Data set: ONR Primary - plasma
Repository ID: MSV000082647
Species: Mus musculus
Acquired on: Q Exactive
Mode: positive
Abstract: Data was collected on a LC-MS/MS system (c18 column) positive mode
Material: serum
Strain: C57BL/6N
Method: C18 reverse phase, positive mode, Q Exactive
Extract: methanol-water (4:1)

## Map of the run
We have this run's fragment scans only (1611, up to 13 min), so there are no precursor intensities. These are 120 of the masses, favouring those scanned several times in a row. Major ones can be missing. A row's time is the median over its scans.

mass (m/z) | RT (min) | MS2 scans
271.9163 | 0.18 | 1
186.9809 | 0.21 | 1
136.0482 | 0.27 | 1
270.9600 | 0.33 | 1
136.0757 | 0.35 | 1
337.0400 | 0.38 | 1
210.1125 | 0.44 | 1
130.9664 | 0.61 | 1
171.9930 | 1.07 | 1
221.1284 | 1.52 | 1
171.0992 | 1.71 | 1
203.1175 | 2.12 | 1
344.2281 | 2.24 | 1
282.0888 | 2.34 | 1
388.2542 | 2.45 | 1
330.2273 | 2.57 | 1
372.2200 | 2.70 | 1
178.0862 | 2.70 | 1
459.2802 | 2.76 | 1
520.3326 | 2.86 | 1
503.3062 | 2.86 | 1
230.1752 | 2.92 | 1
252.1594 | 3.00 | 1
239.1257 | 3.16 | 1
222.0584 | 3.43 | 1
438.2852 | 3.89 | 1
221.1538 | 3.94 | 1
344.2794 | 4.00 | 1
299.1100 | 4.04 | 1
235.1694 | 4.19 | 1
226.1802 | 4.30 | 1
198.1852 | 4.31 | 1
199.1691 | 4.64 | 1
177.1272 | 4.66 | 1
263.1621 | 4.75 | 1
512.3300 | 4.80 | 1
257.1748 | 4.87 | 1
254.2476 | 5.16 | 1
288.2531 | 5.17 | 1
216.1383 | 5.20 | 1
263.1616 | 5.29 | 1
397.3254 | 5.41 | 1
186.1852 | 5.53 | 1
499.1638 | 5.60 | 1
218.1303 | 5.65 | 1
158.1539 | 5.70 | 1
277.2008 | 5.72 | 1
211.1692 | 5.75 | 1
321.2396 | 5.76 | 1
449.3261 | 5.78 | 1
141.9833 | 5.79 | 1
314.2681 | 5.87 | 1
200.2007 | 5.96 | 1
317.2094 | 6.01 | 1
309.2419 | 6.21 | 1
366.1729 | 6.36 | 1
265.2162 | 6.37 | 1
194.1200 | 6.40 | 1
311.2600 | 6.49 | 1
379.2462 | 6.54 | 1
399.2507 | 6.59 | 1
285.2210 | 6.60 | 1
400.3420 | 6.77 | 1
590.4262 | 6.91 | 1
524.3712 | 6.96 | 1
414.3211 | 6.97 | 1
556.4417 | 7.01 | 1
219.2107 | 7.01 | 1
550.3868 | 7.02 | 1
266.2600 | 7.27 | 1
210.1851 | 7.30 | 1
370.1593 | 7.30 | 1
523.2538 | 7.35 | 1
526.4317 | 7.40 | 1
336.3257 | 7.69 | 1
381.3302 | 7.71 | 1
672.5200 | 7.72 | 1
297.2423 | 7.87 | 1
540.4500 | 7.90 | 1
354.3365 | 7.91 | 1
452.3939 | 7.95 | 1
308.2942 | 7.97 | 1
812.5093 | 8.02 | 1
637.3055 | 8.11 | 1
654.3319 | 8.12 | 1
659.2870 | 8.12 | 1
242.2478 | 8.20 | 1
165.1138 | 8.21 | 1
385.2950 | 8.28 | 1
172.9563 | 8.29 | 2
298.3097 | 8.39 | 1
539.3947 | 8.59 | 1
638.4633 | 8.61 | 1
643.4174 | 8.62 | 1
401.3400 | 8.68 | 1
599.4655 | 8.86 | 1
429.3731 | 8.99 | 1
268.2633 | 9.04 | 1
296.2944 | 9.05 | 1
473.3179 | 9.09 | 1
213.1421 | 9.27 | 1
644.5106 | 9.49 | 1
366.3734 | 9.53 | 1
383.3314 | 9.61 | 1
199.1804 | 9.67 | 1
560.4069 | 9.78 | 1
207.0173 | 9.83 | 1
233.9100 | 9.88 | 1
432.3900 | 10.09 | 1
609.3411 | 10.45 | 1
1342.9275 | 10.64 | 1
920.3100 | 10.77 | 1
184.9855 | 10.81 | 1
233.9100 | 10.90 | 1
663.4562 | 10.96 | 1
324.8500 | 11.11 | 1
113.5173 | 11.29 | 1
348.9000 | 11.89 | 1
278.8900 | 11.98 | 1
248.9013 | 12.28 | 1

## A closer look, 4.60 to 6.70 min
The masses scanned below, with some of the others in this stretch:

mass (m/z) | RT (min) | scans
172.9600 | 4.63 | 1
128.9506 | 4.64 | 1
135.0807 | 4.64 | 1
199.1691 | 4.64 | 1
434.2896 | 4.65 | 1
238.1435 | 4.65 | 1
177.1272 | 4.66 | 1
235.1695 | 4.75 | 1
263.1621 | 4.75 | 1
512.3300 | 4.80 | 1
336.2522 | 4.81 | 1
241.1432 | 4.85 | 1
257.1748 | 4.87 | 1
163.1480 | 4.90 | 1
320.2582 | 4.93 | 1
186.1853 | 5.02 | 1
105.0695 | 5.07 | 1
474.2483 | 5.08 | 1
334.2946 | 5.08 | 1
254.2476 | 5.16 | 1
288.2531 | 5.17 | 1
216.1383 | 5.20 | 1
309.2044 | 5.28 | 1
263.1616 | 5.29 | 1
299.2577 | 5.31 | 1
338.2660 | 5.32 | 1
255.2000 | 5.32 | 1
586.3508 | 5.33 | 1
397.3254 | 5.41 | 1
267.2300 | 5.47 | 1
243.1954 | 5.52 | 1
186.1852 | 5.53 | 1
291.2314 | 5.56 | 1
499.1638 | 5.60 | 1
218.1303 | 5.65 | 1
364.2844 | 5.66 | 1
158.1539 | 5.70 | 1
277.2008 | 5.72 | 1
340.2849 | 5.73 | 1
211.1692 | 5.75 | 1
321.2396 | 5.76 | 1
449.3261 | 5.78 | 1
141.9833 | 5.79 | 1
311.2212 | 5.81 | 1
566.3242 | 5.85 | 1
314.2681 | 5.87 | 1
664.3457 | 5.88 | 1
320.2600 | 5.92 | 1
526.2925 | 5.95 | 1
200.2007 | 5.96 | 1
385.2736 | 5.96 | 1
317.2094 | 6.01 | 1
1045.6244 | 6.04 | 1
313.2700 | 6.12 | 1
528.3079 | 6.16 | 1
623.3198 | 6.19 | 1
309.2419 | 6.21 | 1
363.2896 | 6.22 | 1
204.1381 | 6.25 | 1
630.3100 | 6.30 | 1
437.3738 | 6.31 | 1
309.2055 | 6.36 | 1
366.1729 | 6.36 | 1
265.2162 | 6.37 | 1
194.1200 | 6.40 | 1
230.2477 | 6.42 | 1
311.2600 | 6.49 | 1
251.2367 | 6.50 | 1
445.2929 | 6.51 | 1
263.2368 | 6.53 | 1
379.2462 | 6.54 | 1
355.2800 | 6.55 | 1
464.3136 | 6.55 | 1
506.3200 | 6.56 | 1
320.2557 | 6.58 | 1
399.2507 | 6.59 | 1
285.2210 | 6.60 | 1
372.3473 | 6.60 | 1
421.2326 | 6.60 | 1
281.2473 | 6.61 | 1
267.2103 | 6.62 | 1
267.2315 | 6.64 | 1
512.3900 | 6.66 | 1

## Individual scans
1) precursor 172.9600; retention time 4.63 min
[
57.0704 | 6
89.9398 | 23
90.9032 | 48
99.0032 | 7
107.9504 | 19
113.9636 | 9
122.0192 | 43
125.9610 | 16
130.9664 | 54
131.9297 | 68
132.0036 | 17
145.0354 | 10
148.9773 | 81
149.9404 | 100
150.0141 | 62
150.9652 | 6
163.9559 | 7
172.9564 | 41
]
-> Reads as inorganic or metal-containing ion.

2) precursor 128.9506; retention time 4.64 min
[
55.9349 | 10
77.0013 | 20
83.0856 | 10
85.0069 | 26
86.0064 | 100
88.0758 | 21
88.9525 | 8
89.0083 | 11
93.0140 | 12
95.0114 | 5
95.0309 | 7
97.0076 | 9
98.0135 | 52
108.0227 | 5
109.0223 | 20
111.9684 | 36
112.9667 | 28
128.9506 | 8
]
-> Best ion formula, uncertain: C2H3Cl2O2+. The call may need more than this one scan. Much of the strong signal is not assigned to this ion.

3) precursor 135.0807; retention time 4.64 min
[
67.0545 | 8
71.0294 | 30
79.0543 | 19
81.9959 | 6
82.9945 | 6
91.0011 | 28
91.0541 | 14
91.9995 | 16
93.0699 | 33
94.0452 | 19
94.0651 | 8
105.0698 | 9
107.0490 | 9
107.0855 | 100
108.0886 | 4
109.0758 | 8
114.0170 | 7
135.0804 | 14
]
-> Likely formula C9H10O ([M+H]+, ion C9H11O+).
Peak formulas, by exact mass: 67.0545 C5H7+ (loss of C4H4O); 79.0543 C6H7+ (loss of C3H4O); 91.0541 C7H7+ (loss of C2H4O); 93.0699 C7H9+ (loss of C2H2O); 105.0698 C8H9+ (loss of CH2O); 107.0490 C7H7O+ (loss of C2H4); 107.0855 C8H11+ (loss of CO); 135.0804 C9H11O+ precursor

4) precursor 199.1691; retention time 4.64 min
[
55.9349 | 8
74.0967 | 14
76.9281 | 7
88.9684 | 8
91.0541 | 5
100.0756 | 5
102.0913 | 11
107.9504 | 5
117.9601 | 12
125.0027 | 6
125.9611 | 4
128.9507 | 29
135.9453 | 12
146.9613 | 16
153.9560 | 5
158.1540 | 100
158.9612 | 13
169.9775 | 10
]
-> Likely formula C12H22O2 ([M+H]+, ion C12H23O2+). Much of the strong signal is not assigned to this ion.

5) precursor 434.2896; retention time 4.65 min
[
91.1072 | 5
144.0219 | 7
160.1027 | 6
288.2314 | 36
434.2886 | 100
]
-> Best ion formula, uncertain: C25H40NO5+.
Peak formulas, by exact mass: 288.2314 C19H30NO+; 434.2886 C25H40NO5+ precursor

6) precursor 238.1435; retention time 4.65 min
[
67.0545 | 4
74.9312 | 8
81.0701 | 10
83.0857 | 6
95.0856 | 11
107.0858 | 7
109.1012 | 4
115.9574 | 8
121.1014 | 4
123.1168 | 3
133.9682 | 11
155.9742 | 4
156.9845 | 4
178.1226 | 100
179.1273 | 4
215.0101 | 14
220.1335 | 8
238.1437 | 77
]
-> Best ion formula, uncertain: C13H20NO3+.
Peak formulas, by exact mass: 81.0701 C6H9+; 83.0857 C6H11+; 95.0856 C7H11+; 107.0858 C8H11+; 178.1226 C11H16NO+ (loss of C2H4O2); 220.1335 C13H18NO2+ (loss of H2O); 238.1437 C13H20NO3+ precursor

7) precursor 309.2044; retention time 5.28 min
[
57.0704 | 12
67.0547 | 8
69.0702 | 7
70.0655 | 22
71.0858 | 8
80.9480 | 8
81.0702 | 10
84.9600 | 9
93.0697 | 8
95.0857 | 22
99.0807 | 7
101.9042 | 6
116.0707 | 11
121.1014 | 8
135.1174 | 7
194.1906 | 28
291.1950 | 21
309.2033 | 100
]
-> Losses from the precursor: H2O to 291.1950. By mass alone: 121.1014 C9H13+, 116.0707 C5H10NO2+, 99.0807 C6H11O+, 95.0857 C7H11+, 93.0697 C7H9+, 81.0702 C6H9+, 71.0858 C5H11+, 70.0655 C4H8N+, 69.0702 C5H9+, 67.0547 C5H7+, 57.0704 C4H9+.

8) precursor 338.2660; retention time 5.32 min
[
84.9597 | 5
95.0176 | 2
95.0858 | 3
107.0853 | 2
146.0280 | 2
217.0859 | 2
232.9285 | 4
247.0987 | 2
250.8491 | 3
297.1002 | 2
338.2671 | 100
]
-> Best ion formula, uncertain: C18H37NNaO3+. This ion alone may not settle the call.

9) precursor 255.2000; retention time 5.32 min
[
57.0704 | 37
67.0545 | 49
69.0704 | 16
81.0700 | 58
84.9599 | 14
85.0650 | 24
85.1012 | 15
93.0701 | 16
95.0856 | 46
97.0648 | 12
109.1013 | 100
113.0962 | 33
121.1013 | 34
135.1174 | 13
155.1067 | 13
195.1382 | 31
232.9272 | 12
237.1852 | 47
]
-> Unknown.

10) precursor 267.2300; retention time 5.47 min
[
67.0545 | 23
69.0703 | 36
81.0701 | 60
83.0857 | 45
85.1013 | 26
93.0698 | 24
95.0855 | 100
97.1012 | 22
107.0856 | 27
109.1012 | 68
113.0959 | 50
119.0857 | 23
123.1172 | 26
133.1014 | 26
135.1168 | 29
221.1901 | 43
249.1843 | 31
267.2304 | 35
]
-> By mass alone: 135.1168 C10H15+, 113.0959 C7H13O+, 109.1012 C8H13+, 107.0856 C8H11+, 97.1012 C7H13+, 95.0855 C7H11+, 93.0698 C7H9+, 85.1013 C6H13+, 67.0545 C5H7+.

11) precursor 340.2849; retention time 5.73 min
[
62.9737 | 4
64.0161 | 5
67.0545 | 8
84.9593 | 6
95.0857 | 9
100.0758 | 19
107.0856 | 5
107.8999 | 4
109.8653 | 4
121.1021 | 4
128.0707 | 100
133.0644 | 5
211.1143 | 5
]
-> Likely formula C20H37NO3 ([M+H]+, ion C20H38NO3+).
Peak formulas, by exact mass: 67.0545 C5H7+; 95.0857 C7H11+; 100.0758 C5H10NO+; 107.0856 C8H11+; 121.1021 C9H13+; 128.0707 C6H10NO2+; 133.0644 C9H9O+

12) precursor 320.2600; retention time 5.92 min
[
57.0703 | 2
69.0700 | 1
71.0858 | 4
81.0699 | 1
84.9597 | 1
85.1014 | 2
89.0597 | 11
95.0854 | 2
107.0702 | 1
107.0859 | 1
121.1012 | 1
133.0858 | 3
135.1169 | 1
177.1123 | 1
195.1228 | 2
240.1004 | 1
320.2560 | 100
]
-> By mass alone: 135.1169 C10H15+, 121.1012 C9H13+, 95.0854 C7H11+, 89.0597 C4H9O2+, 85.1014 C6H13+, 81.0699 C6H9+, 71.0858 C5H11+, 69.0700 C5H9+, 57.0703 C4H9+.

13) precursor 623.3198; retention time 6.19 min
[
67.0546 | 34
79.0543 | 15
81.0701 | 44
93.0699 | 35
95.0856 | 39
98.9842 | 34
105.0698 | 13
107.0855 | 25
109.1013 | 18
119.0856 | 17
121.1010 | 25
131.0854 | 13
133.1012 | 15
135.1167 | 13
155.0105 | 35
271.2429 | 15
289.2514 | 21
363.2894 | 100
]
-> Probably LPI 20:3, C29H51O12P, as [M+H]+.
Peak formulas, by exact mass: 67.0546 C5H7+; 79.0543 C6H7+; 81.0701 C6H9+; 93.0699 C7H9+; 95.0856 C7H11+; 98.9842 H4O4P+; 105.0698 C8H9+; 107.0855 C8H11+; 109.1013 C8H13+; 119.0856 C9H11+; 121.1010 C9H13+; 131.0854 C10H11+; 133.1012 C10H13+; 135.1167 C10H15+; 155.0105 C3H8O5P+; 271.2429 C20H31+; 363.2894 C23H39O3+

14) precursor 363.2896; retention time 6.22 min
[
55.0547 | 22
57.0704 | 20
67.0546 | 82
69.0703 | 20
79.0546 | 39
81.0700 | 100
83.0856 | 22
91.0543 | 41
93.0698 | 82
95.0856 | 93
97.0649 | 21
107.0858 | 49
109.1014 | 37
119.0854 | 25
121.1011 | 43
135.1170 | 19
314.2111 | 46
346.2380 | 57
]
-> Likely formula C23H40O4 ([M+H-H2O]+, ion C23H39O3+).
Peak formulas, by exact mass: 55.0547 C4H7+; 57.0704 C4H9+; 67.0546 C5H7+; 69.0703 C5H9+; 79.0546 C6H7+; 81.0700 C6H9+; 83.0856 C6H11+; 91.0543 C7H7+; 93.0698 C7H9+; 95.0856 C7H11+; 97.0649 C6H9O+; 107.0858 C8H11+; 109.1014 C8H13+; 119.0854 C9H11+; 121.1011 C9H13+; 135.1170 C10H15+

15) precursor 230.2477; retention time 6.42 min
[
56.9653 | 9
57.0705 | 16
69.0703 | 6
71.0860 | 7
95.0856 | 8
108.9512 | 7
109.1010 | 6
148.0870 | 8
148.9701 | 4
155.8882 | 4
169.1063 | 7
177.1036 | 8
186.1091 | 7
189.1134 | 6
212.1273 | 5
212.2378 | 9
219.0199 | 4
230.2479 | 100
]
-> Likely formula C14H31NO ([M+H]+, ion C14H32NO+).

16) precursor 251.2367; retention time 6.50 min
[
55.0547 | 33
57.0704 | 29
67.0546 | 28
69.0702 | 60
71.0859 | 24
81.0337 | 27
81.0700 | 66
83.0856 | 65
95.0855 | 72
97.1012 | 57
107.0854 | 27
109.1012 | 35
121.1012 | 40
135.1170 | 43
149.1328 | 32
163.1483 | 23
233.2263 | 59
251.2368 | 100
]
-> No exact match. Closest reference: FA 18:1 ([M+H-H2O]+ 265.2526), shifted by -14.0157 (-CH2). (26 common, 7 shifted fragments) That gives C17H31O+.
Peak formulas, by exact mass: 55.0547 C4H7+; 57.0704 C4H9+; 67.0546 C5H7+; 69.0702 C5H9+; 71.0859 C5H11+; 81.0700 C6H9+; 83.0856 C6H11+; 95.0855 C7H11+; 97.1012 C7H13+; 107.0854 C8H11+; 109.1012 C8H13+; 121.1012 C9H13+; 135.1170 C10H15+; 149.1328 C11H17+; 163.1483 C12H19+ (loss of C5H12O); 233.2263 C17H29+ (loss of H2O); 251.2368 C17H31O+ precursor

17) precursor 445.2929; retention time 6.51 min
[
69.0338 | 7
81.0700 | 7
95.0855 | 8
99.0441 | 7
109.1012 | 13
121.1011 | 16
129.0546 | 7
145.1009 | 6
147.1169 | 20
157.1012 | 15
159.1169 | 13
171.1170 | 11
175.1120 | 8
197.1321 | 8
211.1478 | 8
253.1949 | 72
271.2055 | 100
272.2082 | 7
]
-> Likely formula C27H40O5 ([M+H]+, ion C27H41O5+). Likely class: Steroids and steroid derivatives.
Peak formulas, by exact mass: 69.0338 C4H5O+; 81.0700 C6H9+; 95.0855 C7H11+; 99.0441 C5H7O2+; 109.1012 C8H13+; 121.1011 C9H13+; 129.0546 C6H9O3+; 145.1009 C11H13+; 147.1169 C11H15+; 157.1012 C12H13+; 159.1169 C12H15+; 171.1170 C13H15+; 175.1120 C12H15O+; 197.1321 C15H17+; 211.1478 C16H19+; 253.1949 C19H25+; 271.2055 C19H27O+

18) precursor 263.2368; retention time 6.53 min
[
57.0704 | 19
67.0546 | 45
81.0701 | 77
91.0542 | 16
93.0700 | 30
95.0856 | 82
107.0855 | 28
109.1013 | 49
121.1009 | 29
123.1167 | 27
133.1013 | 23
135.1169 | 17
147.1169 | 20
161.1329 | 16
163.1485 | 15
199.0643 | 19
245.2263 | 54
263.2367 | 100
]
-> Composition C18H31O+; not identified further. Likely class: Fatty Acyls.
Peak formulas, by exact mass: 57.0704 C4H9+; 67.0546 C5H7+; 81.0701 C6H9+; 91.0542 C7H7+; 93.0700 C7H9+; 95.0856 C7H11+; 107.0855 C8H11+; 109.1013 C8H13+; 121.1009 C9H13+; 123.1167 C9H15+; 133.1013 C10H13+; 135.1169 C10H15+; 147.1169 C11H15+; 161.1329 C12H17+; 163.1485 C12H19+; 245.2263 C18H29+ (loss of H2O); 263.2367 C18H31O+ precursor

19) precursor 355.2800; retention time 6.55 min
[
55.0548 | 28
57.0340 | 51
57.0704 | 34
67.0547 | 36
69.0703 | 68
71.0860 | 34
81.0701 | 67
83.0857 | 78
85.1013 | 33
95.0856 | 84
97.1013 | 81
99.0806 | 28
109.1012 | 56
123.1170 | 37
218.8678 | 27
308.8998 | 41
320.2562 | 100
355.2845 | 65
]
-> By mass alone: 123.1170 C9H15+, 109.1012 C8H13+, 99.0806 C6H11O+, 97.1013 C7H13+, 95.0856 C7H11+, 85.1013 C6H13+, 83.0857 C6H11+, 81.0701 C6H9+, 71.0860 C5H11+, 69.0703 C5H9+, 67.0547 C5H7+, 57.0704 C4H9+, 57.0340 C3H5O+, 55.0548 C4H7+.

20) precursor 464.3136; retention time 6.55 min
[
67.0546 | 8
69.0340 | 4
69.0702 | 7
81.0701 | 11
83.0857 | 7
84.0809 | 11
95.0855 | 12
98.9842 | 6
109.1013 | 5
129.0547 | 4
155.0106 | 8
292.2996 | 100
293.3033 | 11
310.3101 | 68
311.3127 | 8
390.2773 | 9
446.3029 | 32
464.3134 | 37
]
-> Likely formula C23H46NO6P ([M+H]+, ion C23H47NO6P+). Likely class: Glycerophospholipids.
Peak formulas, by exact mass: 67.0546 C5H7+; 69.0340 C4H5O+; 69.0702 C5H9+; 81.0701 C6H9+; 83.0857 C6H11+; 84.0809 C5H10N+; 95.0855 C7H11+; 98.9842 H4O4P+; 109.1013 C8H13+; 129.0547 C6H9O3+; 155.0106 C3H8O5P+; 292.2996 C20H38N+; 310.3101 C20H40NO+; 390.2773 C20H41NO4P+ (loss of C3H6O2); 446.3029 C23H45NO5P+ (loss of H2O); 464.3134 C23H47NO6P+ precursor
Chance of each structure for C23H46NO6P [M+H]+: CCCCCC=CCC=CCCCCCCCCNCCOP(=O)(O)OCC(O)CO (in silico): 0.13; not listed: 0.87

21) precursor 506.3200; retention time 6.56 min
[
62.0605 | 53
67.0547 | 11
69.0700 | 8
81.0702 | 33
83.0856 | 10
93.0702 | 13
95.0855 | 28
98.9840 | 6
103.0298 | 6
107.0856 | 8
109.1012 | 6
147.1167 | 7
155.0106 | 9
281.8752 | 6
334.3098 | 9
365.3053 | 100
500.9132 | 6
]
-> By mass alone: 147.1167 C11H15+, 109.1012 C8H13+, 107.0856 C8H11+, 95.0855 C7H11+, 93.0702 C7H9+, 83.0856 C6H11+, 81.0702 C6H9+, 69.0700 C5H9+, 67.0547 C5H7+, 62.0605 C2H8NO+. Tentative formulas, best first: C25H45N3NaO6+, score 0.21.

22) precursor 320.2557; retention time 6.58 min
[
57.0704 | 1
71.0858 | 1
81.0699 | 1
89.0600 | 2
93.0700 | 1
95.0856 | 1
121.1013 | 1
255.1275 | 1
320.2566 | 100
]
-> Composition C18H35NNaO2+; not identified further. This ion alone may not settle the call.
Peak formulas, by exact mass: 57.0704 C4H9+; 71.0858 C5H11+; 81.0699 C6H9+; 93.0700 C7H9+; 95.0856 C7H11+; 121.1013 C9H13+; 320.2566 C18H35NNaO2+ precursor

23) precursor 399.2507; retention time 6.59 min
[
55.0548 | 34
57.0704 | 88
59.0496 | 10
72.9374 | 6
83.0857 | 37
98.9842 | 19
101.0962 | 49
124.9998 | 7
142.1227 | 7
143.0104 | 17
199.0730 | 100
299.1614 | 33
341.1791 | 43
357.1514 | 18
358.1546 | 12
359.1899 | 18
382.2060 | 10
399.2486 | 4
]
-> [M+H]+ of C18H39O7P; best candidate, uncertain: Tri(butoxyethyl)phosphate, CCCCOCCOP(=O)(OCCOCCCC)OCCOCCCC. Likely class: Organic phosphoric acids and derivatives.
Peak formulas, by exact mass: 55.0548 C4H7+; 57.0704 C4H9+; 59.0496 C3H7O+; 83.0857 C6H11+; 98.9842 H4O4P+; 101.0962 C6H13O+; 124.9998 C2H6O4P+; 143.0104 C2H8O5P+; 199.0730 C6H16O5P+; 299.1614 C12H28O6P+; 399.2486 C18H40O7P+ precursor
Chance of each structure for C18H39O7P [M+H]+: Tri(butoxyethyl)phosphate, CCCCOCCOP(=O)(OCCOCCCC)OCCOCCCC: 0.65; tris(2-butan-2-yloxyethyl) phosphate, CCC(C)OCCOP(=O)(OCCOC(C)CC)OCCOC(C)CC: 0.05; tris[2-(2-methylpropoxy)ethyl] phosphate, CC(C)COCCOP(=O)(OCCOCC(C)C)OCCOCC(C)C: 0.05; not listed: 0.25

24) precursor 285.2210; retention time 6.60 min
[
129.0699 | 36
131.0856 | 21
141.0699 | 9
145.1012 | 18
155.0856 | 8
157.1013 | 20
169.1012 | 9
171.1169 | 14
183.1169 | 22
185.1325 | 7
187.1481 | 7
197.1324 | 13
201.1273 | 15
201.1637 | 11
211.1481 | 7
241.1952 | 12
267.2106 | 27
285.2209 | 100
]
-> Composition C20H29O+; not identified further.
Peak formulas, by exact mass: 129.0699 C10H9+; 131.0856 C10H11+; 141.0699 C11H9+; 145.1012 C11H13+; 155.0856 C12H11+; 157.1013 C12H13+; 169.1012 C13H13+; 171.1169 C13H15+; 183.1169 C14H15+; 185.1325 C14H17+; 187.1481 C14H19+ (loss of C6H10O); 197.1324 C15H17+ (loss of C5H12O); 201.1273 C14H17O+ (loss of C6H12); 201.1637 C15H21+ (loss of C5H8O); 211.1481 C16H19+ (loss of C4H10O); 241.1952 C18H25+ (loss of C2H4O); 267.2106 C20H27+ (loss of H2O); 285.2209 C20H29O+ precursor

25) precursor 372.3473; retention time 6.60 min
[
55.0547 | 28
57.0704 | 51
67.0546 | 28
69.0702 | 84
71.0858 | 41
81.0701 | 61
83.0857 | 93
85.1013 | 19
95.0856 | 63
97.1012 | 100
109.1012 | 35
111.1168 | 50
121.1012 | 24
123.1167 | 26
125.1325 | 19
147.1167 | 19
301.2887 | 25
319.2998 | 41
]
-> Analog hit: FA 22:1 amide | [M+H]+ | delta +34.0055 | +H2O2. (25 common, 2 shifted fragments) That gives C22H45NO3 ([M+H]+). The scaffold is a hypothesis.
Peak formulas, by exact mass: 55.0547 C4H7+; 57.0704 C4H9+; 67.0546 C5H7+; 69.0702 C5H9+; 71.0858 C5H11+; 81.0701 C6H9+; 83.0857 C6H11+; 85.1013 C6H13+; 95.0856 C7H11+; 97.1012 C7H13+; 109.1012 C8H13+; 111.1168 C8H15+; 121.1012 C9H13+; 123.1167 C9H15+; 125.1325 C9H17+

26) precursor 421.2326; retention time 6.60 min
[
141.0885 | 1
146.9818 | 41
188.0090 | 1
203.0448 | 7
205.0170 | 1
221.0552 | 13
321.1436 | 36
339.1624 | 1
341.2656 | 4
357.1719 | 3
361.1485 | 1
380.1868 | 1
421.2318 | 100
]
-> Comes out with scan 23, and together they fit one molecule, C18H39O7P, as [M+H]+ there and [M+Na]+ here. The ion is then C18H39NaO7P+.
Peak formulas, by exact mass: 146.9818 C2H5NaO4P+; 203.0448 C6H13NaO4P+; 221.0552 C6H15NaO5P+; 321.1436 C12H27NaO6P+; 341.2656 C18H38NaO4+ (loss of HPO3); 421.2318 C18H39NaO7P+ precursor
Chance of each structure for C18H39O7P [M+Na]+: Tri(butoxyethyl)phosphate, CCCCOCCOP(=O)(OCCOCCCC)OCCOCCCC: 0.17; not listed: 0.83

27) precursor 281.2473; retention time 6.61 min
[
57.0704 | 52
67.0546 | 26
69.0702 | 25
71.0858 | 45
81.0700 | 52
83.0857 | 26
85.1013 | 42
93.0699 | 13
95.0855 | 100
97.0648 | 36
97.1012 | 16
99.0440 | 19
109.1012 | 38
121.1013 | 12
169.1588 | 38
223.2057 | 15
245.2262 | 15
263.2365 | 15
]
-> Composition C18H33O2+; not identified further.
Peak formulas, by exact mass: 57.0704 C4H9+; 67.0546 C5H7+; 69.0702 C5H9+; 71.0858 C5H11+; 81.0700 C6H9+; 83.0857 C6H11+; 85.1013 C6H13+; 93.0699 C7H9+; 95.0855 C7H11+; 97.0648 C6H9O+; 97.1012 C7H13+; 99.0440 C5H7O2+; 109.1012 C8H13+; 121.1013 C9H13+; 169.1588 C11H21O+; 223.2057 C15H27O+ (loss of C3H6O); 245.2262 C18H29+ (loss of 2 H2O); 263.2365 C18H31O+ (loss of H2O)

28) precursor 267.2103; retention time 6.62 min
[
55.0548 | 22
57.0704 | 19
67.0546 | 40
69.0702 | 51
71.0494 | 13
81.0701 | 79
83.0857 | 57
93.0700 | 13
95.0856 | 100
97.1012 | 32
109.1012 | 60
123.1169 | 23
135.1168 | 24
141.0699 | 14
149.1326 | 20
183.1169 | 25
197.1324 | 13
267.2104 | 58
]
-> Composition C20H27+; not identified further.
Peak formulas, by exact mass: 55.0548 C4H7+; 57.0704 C4H9+; 67.0546 C5H7+; 69.0702 C5H9+; 81.0701 C6H9+; 83.0857 C6H11+; 93.0700 C7H9+; 95.0856 C7H11+; 97.1012 C7H13+; 109.1012 C8H13+; 123.1169 C9H15+; 135.1168 C10H15+; 141.0699 C11H9+; 149.1326 C11H17+; 183.1169 C14H15+ (loss of C6H12); 197.1324 C15H17+ (loss of C5H10); 267.2104 C20H27+ precursor

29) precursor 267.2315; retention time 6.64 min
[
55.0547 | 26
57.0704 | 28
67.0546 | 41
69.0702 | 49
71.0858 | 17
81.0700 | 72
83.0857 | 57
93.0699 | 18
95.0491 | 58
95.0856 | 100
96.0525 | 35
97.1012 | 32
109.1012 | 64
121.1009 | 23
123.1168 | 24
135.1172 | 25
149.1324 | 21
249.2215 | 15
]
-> Composition C17H31O2+; not identified further.
Peak formulas, by exact mass: 55.0547 C4H7+; 57.0704 C4H9+; 67.0546 C5H7+; 69.0702 C5H9+; 71.0858 C5H11+; 81.0700 C6H9+; 83.0857 C6H11+; 93.0699 C7H9+; 95.0491 C6H7O+; 95.0856 C7H11+; 97.1012 C7H13+; 109.1012 C8H13+; 121.1009 C9H13+; 123.1168 C9H15+; 135.1172 C10H15+; 149.1324 C11H17+; 249.2215 C17H29O+ (loss of H2O)

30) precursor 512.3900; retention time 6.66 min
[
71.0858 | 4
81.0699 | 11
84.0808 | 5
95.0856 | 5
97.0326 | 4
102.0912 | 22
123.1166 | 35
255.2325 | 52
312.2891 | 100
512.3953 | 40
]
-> By mass alone: 123.1166 C9H15+, 102.0912 C5H12NO+, 95.0856 C7H11+, 84.0808 C5H10N+, 81.0699 C6H9+.

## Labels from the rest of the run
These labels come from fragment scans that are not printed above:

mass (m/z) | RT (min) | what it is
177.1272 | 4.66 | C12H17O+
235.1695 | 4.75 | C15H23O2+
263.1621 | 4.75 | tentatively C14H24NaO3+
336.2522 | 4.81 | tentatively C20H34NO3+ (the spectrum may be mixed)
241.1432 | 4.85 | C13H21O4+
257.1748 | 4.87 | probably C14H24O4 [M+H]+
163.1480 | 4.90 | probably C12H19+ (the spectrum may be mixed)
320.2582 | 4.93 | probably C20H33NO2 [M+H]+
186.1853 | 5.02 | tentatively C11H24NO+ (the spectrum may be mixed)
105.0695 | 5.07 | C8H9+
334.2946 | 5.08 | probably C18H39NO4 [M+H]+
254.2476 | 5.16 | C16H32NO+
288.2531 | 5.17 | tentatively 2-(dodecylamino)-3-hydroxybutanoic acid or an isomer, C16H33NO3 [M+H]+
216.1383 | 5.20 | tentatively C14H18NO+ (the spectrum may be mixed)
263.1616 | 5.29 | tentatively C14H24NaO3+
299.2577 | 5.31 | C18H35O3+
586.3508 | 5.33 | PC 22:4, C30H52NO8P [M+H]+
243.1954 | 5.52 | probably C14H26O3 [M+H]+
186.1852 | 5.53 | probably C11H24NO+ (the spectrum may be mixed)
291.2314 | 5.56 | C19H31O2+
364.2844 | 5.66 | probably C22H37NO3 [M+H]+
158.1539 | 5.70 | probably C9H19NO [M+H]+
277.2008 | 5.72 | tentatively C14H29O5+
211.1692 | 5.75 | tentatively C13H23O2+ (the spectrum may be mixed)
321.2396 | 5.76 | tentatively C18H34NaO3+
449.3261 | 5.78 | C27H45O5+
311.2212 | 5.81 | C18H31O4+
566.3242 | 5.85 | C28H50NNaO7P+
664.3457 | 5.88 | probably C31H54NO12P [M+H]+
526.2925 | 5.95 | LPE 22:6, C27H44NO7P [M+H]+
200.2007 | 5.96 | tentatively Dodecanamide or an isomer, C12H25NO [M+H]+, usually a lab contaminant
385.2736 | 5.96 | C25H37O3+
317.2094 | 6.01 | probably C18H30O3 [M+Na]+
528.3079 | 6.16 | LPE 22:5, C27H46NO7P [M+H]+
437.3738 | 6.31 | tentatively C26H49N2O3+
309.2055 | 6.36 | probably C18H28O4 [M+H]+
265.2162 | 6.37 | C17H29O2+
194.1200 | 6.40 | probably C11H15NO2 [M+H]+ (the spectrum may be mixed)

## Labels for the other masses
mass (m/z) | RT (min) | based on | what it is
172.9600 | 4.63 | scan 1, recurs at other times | probably an inorganic or metal-containing ion (perhaps background, or a peak's tail)
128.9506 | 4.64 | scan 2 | tentatively C2H3Cl2O2+ (the spectrum may be mixed)
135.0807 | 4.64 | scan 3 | probably C9H10O [M+H]+
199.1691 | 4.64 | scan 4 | probably C12H22O2 [M+H]+ (the spectrum may be mixed)
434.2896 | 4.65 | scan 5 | tentatively C25H40NO5+
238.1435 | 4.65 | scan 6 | tentatively C13H20NO3+
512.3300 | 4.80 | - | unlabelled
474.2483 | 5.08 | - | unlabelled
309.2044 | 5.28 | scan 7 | unlabelled
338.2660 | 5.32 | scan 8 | tentatively C18H37NNaO3+
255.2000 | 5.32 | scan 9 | unlabelled
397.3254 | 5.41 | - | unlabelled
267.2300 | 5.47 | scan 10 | unlabelled
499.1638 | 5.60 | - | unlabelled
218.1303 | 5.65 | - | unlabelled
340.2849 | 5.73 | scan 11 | probably C20H37NO3 [M+H]+
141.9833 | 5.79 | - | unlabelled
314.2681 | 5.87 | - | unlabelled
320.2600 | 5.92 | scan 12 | unlabelled
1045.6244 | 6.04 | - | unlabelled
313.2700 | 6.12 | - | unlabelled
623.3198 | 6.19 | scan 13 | likely LPI 20:3, C29H51O12P [M+H]+
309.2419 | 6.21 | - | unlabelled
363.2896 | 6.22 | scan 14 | probably C23H40O4 [M+H-H2O]+
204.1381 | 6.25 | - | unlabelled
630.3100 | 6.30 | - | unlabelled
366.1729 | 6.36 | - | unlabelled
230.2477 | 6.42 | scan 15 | probably C14H31NO [M+H]+
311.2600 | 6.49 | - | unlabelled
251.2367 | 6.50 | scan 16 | C17H31O+
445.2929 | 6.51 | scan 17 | probably C27H40O5 [M+H]+
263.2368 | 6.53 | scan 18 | C18H31O+
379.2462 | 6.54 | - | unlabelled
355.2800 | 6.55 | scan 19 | unlabelled
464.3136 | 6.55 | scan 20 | probably C23H46NO6P [M+H]+
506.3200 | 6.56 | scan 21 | unlabelled
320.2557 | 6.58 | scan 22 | probably C18H35NNaO2+
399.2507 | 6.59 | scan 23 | tentatively Tri(butoxyethyl)phosphate, C18H39O7P [M+H]+, usually a lab contaminant
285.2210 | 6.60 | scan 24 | C20H29O+
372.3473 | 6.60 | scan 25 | probably C22H45NO3 [M+H]+
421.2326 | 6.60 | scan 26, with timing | probably [M+Na]+ of the molecule that gives 399.2507 (tentatively Tri(butoxyethyl)phosphate), usually a lab contaminant
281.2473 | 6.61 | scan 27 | C18H33O2+
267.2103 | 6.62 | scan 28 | C20H27+
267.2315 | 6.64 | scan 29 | C17H31O2+
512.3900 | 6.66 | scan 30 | unlabelled

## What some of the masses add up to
- At 6.59 min, 2 masses probably come from one molecule, tentatively Tri(butoxyethyl)phosphate (C18H39O7P), usually a lab contaminant: 399.2507 [M+H]+ and 421.2326 [M+Na]+.